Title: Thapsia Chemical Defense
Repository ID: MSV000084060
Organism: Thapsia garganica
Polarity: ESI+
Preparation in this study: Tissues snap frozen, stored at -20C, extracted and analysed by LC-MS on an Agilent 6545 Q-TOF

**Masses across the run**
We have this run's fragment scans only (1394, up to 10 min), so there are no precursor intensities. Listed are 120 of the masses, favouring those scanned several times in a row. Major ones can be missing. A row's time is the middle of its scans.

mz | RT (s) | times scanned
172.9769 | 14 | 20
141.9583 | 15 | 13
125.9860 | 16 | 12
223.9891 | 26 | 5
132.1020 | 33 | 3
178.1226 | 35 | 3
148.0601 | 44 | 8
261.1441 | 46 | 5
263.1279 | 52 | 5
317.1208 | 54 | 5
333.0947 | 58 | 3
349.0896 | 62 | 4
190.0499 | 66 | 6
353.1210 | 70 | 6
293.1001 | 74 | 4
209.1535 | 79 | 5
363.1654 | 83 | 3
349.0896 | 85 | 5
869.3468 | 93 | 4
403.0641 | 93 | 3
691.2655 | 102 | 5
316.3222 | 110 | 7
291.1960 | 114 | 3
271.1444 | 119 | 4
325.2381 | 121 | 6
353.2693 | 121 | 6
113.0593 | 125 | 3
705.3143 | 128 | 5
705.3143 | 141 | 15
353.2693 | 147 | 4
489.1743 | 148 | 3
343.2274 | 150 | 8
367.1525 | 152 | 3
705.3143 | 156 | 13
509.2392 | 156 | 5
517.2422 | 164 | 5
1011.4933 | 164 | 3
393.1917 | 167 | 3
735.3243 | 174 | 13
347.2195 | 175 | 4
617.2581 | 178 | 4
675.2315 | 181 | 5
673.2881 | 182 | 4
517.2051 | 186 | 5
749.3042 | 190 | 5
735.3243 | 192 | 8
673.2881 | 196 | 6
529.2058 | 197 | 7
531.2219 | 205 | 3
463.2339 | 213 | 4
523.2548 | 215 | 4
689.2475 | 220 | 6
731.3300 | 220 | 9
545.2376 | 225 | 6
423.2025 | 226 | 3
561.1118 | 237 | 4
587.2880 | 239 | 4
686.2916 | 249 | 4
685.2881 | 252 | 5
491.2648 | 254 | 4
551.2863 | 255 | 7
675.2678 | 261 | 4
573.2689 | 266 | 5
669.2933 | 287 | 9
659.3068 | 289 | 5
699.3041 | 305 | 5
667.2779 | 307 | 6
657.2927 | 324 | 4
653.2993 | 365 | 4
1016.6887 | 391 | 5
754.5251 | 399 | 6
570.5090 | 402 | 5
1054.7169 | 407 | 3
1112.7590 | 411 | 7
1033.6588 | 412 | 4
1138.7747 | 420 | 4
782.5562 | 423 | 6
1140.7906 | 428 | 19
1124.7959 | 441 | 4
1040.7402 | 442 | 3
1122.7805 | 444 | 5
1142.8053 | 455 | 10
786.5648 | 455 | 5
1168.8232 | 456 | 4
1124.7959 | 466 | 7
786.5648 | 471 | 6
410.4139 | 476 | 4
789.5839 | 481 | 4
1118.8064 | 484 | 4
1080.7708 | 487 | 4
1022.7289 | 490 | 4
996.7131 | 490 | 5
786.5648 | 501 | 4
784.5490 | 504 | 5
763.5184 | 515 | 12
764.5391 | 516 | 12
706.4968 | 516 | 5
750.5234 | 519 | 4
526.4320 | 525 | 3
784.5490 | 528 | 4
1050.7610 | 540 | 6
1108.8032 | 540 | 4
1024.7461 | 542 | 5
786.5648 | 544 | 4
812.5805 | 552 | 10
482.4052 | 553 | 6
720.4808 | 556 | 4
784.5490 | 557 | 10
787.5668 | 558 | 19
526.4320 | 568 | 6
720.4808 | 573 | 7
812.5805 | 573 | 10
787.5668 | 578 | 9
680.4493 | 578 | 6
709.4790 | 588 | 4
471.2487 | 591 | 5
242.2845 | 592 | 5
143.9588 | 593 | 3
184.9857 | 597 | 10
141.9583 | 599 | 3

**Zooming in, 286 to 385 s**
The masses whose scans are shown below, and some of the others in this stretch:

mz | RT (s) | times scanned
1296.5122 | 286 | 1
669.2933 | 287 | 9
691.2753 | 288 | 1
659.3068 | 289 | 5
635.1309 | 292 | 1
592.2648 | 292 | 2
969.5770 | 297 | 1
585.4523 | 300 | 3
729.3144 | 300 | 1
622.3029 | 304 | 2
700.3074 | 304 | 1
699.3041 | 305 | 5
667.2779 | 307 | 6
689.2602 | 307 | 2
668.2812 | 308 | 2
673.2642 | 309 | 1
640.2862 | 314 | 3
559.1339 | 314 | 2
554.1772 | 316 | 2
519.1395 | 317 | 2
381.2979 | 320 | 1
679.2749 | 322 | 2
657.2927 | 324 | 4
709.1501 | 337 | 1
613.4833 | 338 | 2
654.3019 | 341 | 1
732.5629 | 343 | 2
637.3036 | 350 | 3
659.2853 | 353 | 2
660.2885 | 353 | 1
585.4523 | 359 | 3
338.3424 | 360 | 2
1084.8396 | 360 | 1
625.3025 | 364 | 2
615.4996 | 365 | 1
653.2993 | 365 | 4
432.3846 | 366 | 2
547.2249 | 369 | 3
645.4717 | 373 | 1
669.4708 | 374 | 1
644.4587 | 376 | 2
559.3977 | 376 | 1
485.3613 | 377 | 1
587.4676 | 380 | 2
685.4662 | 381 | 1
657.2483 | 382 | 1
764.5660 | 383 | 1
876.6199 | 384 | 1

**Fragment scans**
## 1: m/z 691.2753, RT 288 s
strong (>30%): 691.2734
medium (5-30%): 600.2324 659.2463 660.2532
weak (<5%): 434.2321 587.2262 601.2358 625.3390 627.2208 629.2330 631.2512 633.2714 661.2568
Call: C37H40N4NaO8+; most likely C37H40N4O8 as [M+Na]+. No structure assigned. Another ion of the same compound would help confirm this.
Peak formulas, by exact mass:
  m/z 631.2512 C35H36N4NaO6+ (loss of C2H4O2)
  m/z 659.2463 C36H36N4NaO7+ (loss of CH4O)
  m/z 660.2532 C36H37N4NaO7+•
  m/z 691.2734 C37H40N4NaO8+ precursor

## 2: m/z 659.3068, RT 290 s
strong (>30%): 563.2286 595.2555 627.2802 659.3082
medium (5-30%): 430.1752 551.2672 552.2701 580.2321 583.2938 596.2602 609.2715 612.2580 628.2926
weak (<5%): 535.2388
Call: C36H43N4O8+; most likely C36H42N4O8 as [M+H]+. No structure assigned. Likely class: Tetrapyrroles and derivatives.
Structure candidates for C36H42N4O8 [M+H]+, most likely first:
  CCc1c(C)c2[nH]c1=Cc1[nH]c(c(C(=O)OC)c1C)C(CC(=O)OC)=C1NC(=Cc3[nH]c(c(C(=O)O)c3C)C=2)C(C)C1CCC(=O)OC, p=0.15
  other, p=0.85
Peak formulas, by exact mass:
  m/z 430.1752 C25H24N3O4+
  m/z 551.2672 C33H35N4O4+
  m/z 563.2286 C33H31N4O5+
  m/z 580.2321 C35H34NO7+
  m/z 583.2938 C34H39N4O5+ (loss of C2H4O3)
  m/z 595.2555 C34H35N4O6+
  m/z 609.2715 C35H37N4O6+
  m/z 627.2802 C35H39N4O7+ (loss of CH4O)
  m/z 659.3082 C36H43N4O8+ precursor

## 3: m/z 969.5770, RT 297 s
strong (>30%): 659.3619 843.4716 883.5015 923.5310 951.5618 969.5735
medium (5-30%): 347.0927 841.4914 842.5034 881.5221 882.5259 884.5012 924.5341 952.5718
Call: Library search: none. Formula: undetermined. Mass differences fit H2O to 951.5618, C2H6O to 923.5310.

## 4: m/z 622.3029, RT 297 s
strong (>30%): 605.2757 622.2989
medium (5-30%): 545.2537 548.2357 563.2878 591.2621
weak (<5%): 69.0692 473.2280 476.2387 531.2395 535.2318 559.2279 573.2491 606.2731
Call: Best ion formula, uncertain: C36H40N5O5+.
Peak formulas, by exact mass:
  m/z 476.2387 C29H34NO5+
  m/z 531.2395 C33H31N4O3+ (loss of C3H9NO2)
  m/z 545.2537 C34H33N4O3+ (loss of C2H7NO2)
  m/z 573.2491 C35H33N4O4+
  m/z 591.2621 C35H35N4O5+ (loss of CH5N)
  m/z 605.2757 C36H37N4O5+ (loss of NH3)
  m/z 606.2731 C35H36N5O5+ (loss of CH4)
  m/z 622.2989 C36H40N5O5+ precursor

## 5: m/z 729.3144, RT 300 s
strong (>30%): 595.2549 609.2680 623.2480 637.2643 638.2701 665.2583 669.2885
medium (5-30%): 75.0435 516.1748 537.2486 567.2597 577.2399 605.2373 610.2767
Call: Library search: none. Formula candidates: C39H45N4O10+, score 0.16. Mass differences fit C6H10O5 to 567.2597. By mass alone: 75.0435 C3H7O2+.

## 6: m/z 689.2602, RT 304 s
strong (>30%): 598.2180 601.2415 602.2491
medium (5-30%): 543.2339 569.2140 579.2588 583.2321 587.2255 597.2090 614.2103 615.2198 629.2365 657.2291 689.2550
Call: C37H38N4NaO8+; most likely C37H38N4O8 as [M+Na]+. No structure assigned. Likely class: Tetrapyrroles and derivatives. Another ion of the same compound would help confirm this.
Peak formulas, by exact mass:
  m/z 614.2103 C36H33NNaO7+ (loss of CH5N3O)
  m/z 629.2365 C35H34N4NaO6+ (loss of C2H4O2)
  m/z 657.2291 C36H34N4NaO7+ (loss of CH4O)
  m/z 689.2550 C37H38N4NaO8+ precursor

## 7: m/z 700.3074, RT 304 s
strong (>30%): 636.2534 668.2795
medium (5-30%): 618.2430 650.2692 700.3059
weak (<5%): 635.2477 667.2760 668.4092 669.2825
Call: C38H43N4O9+; most likely C38H42N4O9 as [M+H]+. No structure assigned. The selected precursor is its M+1 isotope peak.

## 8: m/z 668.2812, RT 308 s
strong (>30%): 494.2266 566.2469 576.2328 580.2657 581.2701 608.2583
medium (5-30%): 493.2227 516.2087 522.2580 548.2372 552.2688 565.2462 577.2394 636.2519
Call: Best ion formula, uncertain: C37H39N4O8+. The selected precursor is its M+1 isotope peak.

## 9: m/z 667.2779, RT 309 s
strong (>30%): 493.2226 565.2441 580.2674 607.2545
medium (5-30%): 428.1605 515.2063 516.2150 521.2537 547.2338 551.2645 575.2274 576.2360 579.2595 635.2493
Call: Elutes with scan 6, and together they fit one molecule, C37H38N4O8, as [M+Na]+ there and [M+H]+ here. The ion is then C37H39N4O8+.
Peak formulas, by exact mass:
  m/z 428.1605 C25H22N3O4+
  m/z 565.2441 C33H33N4O5+
  m/z 575.2274 C34H31N4O5+ (loss of C3H8O3)
  m/z 579.2595 C34H35N4O5+ (loss of C3H4O3)
  m/z 607.2545 C35H35N4O6+ (loss of C2H4O2)
  m/z 635.2493 C36H35N4O7+ (loss of CH4O)

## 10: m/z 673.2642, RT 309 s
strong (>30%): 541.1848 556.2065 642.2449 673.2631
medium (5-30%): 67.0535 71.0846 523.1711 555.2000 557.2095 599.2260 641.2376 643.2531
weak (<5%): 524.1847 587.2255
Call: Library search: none. Formula: undetermined. Mass differences fit CH2O to 643.2531, CH4O to 641.2376. By mass alone: 71.0846 C5H11+.

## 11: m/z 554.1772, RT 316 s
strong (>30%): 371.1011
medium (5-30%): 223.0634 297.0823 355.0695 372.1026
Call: Reads as siloxane background ion.

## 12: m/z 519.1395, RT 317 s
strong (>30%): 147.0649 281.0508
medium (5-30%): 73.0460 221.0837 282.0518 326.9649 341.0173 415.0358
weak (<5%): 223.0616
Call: Reads as siloxane background ion.

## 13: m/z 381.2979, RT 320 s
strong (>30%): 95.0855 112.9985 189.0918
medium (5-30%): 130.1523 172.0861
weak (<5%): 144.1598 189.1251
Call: The ion is C21H42NaO4+. Another ion of the same compound would help confirm this.

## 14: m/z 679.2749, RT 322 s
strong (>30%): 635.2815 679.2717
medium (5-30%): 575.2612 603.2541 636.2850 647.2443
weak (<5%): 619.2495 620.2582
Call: Best ion formula, uncertain: C36H40N4NaO8+.
Structure candidates for C36H40N4O8 [M+Na]+, most likely first:
  Cc1c2[nH]c(c1CCC(=O)O)C=c1[nH]c(c(CCC(=O)O)c1C)=Cc1[nH]c(c(CCC(=O)O)c1C)C=c1[nH]c(c(CCC(=O)O)c1C)=C2, p=0.08
  CCc1c(C)c2cc3[nH]c(cc4nc(c(CC(=O)OC)c5nc(cc1[nH]2)C(C)=C5C(=O)OC)C(CCC(=O)OC)C4C)c(C)c3C(=O)O, p=0.04
  other, p=0.88
Peak formulas, by exact mass:
  m/z 635.2815 C35H40N4NaO6+ (loss of CO2)
  m/z 647.2443 C35H36N4NaO7+ (loss of CH4O)
  m/z 679.2717 C36H40N4NaO8+ precursor

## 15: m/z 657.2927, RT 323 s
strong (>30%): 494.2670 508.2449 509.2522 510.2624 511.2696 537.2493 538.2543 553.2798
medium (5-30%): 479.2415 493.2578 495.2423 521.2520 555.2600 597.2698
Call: C36H41N4O8+; most likely C36H40N4O8 as [M+H]+. No structure assigned.
Peak formulas, by exact mass:
  m/z 555.2600 C32H35N4O5+
  m/z 597.2698 C34H37N4O6+ (loss of C2H4O2)

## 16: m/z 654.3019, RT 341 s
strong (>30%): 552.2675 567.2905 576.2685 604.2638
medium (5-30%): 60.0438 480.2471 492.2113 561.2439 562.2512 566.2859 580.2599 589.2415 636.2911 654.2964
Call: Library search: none. Formula candidates: C34H44N3O10+, score 0.11. Mass differences fit H2O to 636.2911. By mass alone: 60.0438 C2H6NO+.

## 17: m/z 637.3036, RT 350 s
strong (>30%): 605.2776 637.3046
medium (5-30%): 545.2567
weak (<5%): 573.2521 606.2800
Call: C37H41N4O6+; most likely C37H40N4O6 as [M+H]+. No structure assigned. Likely class: Tetrapyrroles and derivatives.
Structure candidates for C37H40N4O6 [M+H]+, most likely first:
  C=Cc1c2[nH]c(c1C)C=C1NC(=C3c4[nH]c(c(C)c4C(=O)C3C(=O)OC)C=c3[nH]c(c(C=O)c3CC)=C2)C(CCC(=O)OCC)C1C, p=0.08
  C=Cc1c(C)c2cc3nc(c(CC(=O)OC)c4nc(cc5[nH]c(cc1[nH]2)c(C)c5CC)C(C)=C4C(=O)OC)C(CCC(=O)OC)=C3C (in silico), p=0.08
  other, p=0.84
Peak formulas, by exact mass:
  m/z 545.2567 C34H33N4O3+ (loss of C3H8O3)
  m/z 573.2521 C35H33N4O4+
  m/z 605.2776 C36H37N4O5+ (loss of CH4O)
  m/z 637.3046 C37H41N4O6+ precursor

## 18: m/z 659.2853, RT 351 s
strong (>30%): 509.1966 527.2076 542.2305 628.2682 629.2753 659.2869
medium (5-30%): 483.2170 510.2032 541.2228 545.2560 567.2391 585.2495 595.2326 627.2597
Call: Comes out with scan 17, and together they fit one molecule, C37H40N4O6, as [M+H]+ there and [M+Na]+ here. So this ion is probably C37H40N4NaO6+.
Structure candidates for C37H40N4O6 [M+Na]+, most likely first:
  C=CC1=C(C)C2=CC3=NC(=C(CC(=O)OC)C4=NC(=CC5=NC(=CC1=N2)C(C)=C5CC)C(C)=C4C(=O)OC)C(CCC(=O)OC)C3C, p=0.19
  C=Cc1c2[nH]c(c1C)C=C1NC(=C3c4[nH]c(c(C)c4C(=O)C3C(=O)OC)C=c3[nH]c(c(C=O)c3CC)=C2)C(CCC(=O)OCC)C1C, p=0.19
  other, p=0.62
Peak formulas, by exact mass:
  m/z 545.2560 C34H33N4O3+
  m/z 627.2597 C36H36N4NaO5+ (loss of CH4O)
  m/z 628.2682 C36H37N4NaO5+•
  m/z 629.2753 C36H38N4NaO5+ (loss of CH2O)
  m/z 659.2869 C37H40N4NaO6+ precursor

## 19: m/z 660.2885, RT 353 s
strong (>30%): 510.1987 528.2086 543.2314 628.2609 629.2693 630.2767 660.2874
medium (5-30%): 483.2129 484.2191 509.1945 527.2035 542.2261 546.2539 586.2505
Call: Best ion formula, uncertain: C37H40N4NaO6+. The selected precursor is its M+1 isotope peak.

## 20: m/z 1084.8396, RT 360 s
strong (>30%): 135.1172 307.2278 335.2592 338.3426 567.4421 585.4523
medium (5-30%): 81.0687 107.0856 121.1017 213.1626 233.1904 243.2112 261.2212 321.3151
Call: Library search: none. Formula: undetermined. By mass alone: 135.1172 C10H15+, 121.1017 C9H13+, 107.0856 C8H11+.

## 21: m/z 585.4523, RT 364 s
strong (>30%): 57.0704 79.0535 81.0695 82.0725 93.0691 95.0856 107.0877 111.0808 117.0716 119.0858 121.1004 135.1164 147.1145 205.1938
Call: Best ion formula, uncertain: C37H61O5+.
Peak formulas, by exact mass:
  m/z 57.0704 C4H9+
  m/z 79.0535 C6H7+
  m/z 81.0695 C6H9+
  m/z 93.0691 C7H9+
  m/z 95.0856 C7H11+
  m/z 111.0808 C7H11O+
  m/z 119.0858 C9H11+
  m/z 121.1004 C9H13+
  m/z 135.1164 C10H15+
  m/z 205.1938 C15H25+

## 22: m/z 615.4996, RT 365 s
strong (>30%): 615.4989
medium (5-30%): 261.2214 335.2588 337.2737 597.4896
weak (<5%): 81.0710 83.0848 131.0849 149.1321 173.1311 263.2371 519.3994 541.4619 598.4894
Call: C39H67O5+; most likely C39H66O5 as [M+H]+. No structure assigned.
Peak formulas, by exact mass:
  m/z 83.0848 C6H11+
  m/z 131.0849 C10H11+
  m/z 149.1321 C11H17+
  m/z 173.1311 C13H17+
  m/z 261.2214 C18H29O+
  m/z 263.2371 C18H31O+
  m/z 335.2588 C21H35O3+
  m/z 337.2737 C21H37O3+
  m/z 541.4619 C36H61O3+ (loss of C3H6O2)
  m/z 597.4896 C39H65O4+ (loss of H2O)
  m/z 615.4989 C39H67O5+ precursor

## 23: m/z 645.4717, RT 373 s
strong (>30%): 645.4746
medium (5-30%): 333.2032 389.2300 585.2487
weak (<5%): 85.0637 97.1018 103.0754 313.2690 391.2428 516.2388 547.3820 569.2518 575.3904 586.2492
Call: Best ion formula, uncertain: C39H65O7+.
Peak formulas, by exact mass:
  m/z 85.0637 C5H9O+
  m/z 97.1018 C7H13+
  m/z 103.0754 C5H11O2+
  m/z 333.2032 C20H29O4+
  m/z 389.2300 C23H33O5+
  m/z 575.3904 C34H55O7+ (loss of C5H10)
  m/z 645.4746 C39H65O7+ precursor

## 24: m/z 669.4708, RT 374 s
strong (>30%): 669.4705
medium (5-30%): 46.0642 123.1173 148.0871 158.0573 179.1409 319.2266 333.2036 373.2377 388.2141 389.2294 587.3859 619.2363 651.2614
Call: Best ion formula, uncertain: C39H66NaO7+. This spectrum alone may not be enough to confirm it.

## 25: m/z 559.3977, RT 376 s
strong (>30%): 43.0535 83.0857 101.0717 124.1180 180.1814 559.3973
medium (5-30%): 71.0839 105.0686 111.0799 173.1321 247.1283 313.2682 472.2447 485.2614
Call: Best ion formula, uncertain: C34H55O6+. This scan alone may not settle the call.

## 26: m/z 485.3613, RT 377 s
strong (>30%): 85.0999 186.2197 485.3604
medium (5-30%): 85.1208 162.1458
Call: Best ion formula, uncertain: C29H50NaO4+. Another ion of the same compound would help confirm this.

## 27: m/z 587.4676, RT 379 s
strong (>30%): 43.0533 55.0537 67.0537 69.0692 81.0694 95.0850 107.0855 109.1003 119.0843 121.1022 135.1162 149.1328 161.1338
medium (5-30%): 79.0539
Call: Best ion formula, uncertain: C37H63O5+.
Peak formulas, by exact mass:
  m/z 43.0533 C3H7+
  m/z 55.0537 C4H7+
  m/z 67.0537 C5H7+
  m/z 69.0692 C5H9+
  m/z 79.0539 C6H7+
  m/z 81.0694 C6H9+
  m/z 95.0850 C7H11+
  m/z 107.0855 C8H11+
  m/z 109.1003 C8H13+
  m/z 119.0843 C9H11+
  m/z 135.1162 C10H15+
  m/z 149.1328 C11H17+

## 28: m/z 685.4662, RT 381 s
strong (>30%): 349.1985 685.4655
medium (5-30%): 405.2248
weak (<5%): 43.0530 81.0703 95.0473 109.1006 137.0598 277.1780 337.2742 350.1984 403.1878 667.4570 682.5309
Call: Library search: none. Formula candidates: C39H66NaO8+, score 0.19. By mass alone: 109.1006 C8H13+.

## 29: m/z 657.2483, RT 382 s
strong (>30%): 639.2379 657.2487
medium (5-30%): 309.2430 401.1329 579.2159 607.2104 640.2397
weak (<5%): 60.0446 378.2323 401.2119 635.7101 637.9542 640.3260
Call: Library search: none. Formula candidates: C41H37O8+, score 0.86. Top candidate: [M+H]+ of C41H36O8. Under C41H37O8+: assigned ions: 639.2379 C41H35O7+, 607.2104 C40H31O6+, 579.2159 C39H31O5+, 401.2119 C27H29O3+, 401.1329 C32H17+. Mass differences fit H2O to 639.2379.

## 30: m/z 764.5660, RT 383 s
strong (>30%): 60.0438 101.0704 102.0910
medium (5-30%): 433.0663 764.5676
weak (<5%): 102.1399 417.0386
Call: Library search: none. Formula: undetermined. By mass alone: 101.0704 C4H9N2O+, 60.0438 C2H6NO+.

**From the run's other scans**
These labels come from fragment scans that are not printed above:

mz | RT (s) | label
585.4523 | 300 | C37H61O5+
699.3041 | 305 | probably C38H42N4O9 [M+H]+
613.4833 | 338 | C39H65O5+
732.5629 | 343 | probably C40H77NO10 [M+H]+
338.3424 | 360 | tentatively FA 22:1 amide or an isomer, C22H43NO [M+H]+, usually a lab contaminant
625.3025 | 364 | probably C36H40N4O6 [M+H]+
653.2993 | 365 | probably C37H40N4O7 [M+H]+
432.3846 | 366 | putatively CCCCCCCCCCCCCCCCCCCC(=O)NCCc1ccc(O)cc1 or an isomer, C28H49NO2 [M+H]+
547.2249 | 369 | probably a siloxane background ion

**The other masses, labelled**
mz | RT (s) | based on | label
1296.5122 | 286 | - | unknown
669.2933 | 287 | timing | probably [M+H]+ of the molecule that gives 691.2753 (C37H40N4O8)
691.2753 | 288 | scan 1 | probably C37H40N4O8 [M+Na]+
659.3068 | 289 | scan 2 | probably C36H42N4O8 [M+H]+
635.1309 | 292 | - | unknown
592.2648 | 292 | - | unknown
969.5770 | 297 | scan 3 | unknown
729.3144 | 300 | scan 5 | unknown
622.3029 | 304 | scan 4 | tentatively C36H40N5O5+
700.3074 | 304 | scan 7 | perhaps an isotope peak of C38H43N4O9+
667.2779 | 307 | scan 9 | probably C37H38N4O8 [M+H]+
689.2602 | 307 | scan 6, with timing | probably [M+Na]+ of the molecule that gives 667.2779 (C37H38N4O8)
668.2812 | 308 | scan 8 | perhaps an isotope peak of C37H39N4O8+
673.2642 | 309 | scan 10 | unknown
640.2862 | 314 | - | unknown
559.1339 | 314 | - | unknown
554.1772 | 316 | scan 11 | probably a siloxane background ion
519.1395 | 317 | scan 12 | probably a siloxane background ion
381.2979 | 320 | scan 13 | probably C21H42NaO4+
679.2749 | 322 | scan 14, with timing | probably [M+Na]+ of the molecule that gives 657.2927 (C36H40N4O8)
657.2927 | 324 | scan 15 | probably C36H40N4O8 [M+H]+
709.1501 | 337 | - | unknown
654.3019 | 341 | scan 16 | unknown
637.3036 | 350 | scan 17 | probably C37H40N4O6 [M+H]+
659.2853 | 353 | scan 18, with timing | probably [M+Na]+ of the molecule that gives 637.3036 (C37H40N4O6)
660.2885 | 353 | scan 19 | perhaps an isotope peak of C37H40N4NaO6+
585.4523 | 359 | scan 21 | tentatively C37H61O5+
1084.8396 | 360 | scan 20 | unknown
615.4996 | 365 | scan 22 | probably C39H66O5 [M+H]+
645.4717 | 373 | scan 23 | tentatively C39H65O7+
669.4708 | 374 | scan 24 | tentatively C39H66NaO7+
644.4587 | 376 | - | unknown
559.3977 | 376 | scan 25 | tentatively C34H55O6+
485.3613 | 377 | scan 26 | tentatively C29H50NaO4+
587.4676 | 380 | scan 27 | tentatively C37H63O5+
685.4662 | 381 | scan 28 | unknown
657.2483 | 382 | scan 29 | unknown
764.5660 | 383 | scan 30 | unknown
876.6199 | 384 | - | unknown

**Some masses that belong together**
- At 288 s, 2 masses probably come from one molecule, C37H40N4O8: 691.2753 [M+Na]+ and 669.2933 [M+H]+.
- At 307 s, 2 masses probably come from one molecule, C37H38N4O8: 667.2779 [M+H]+ and 689.2602 [M+Na]+.
- At 324 s, 2 masses probably come from one molecule, C36H40N4O8: 657.2927 [M+H]+ and 679.2749 [M+Na]+.
- At 350 s, 2 masses probably come from one molecule, C37H40N4O6: 637.3036 [M+H]+ and 659.2853 [M+Na]+.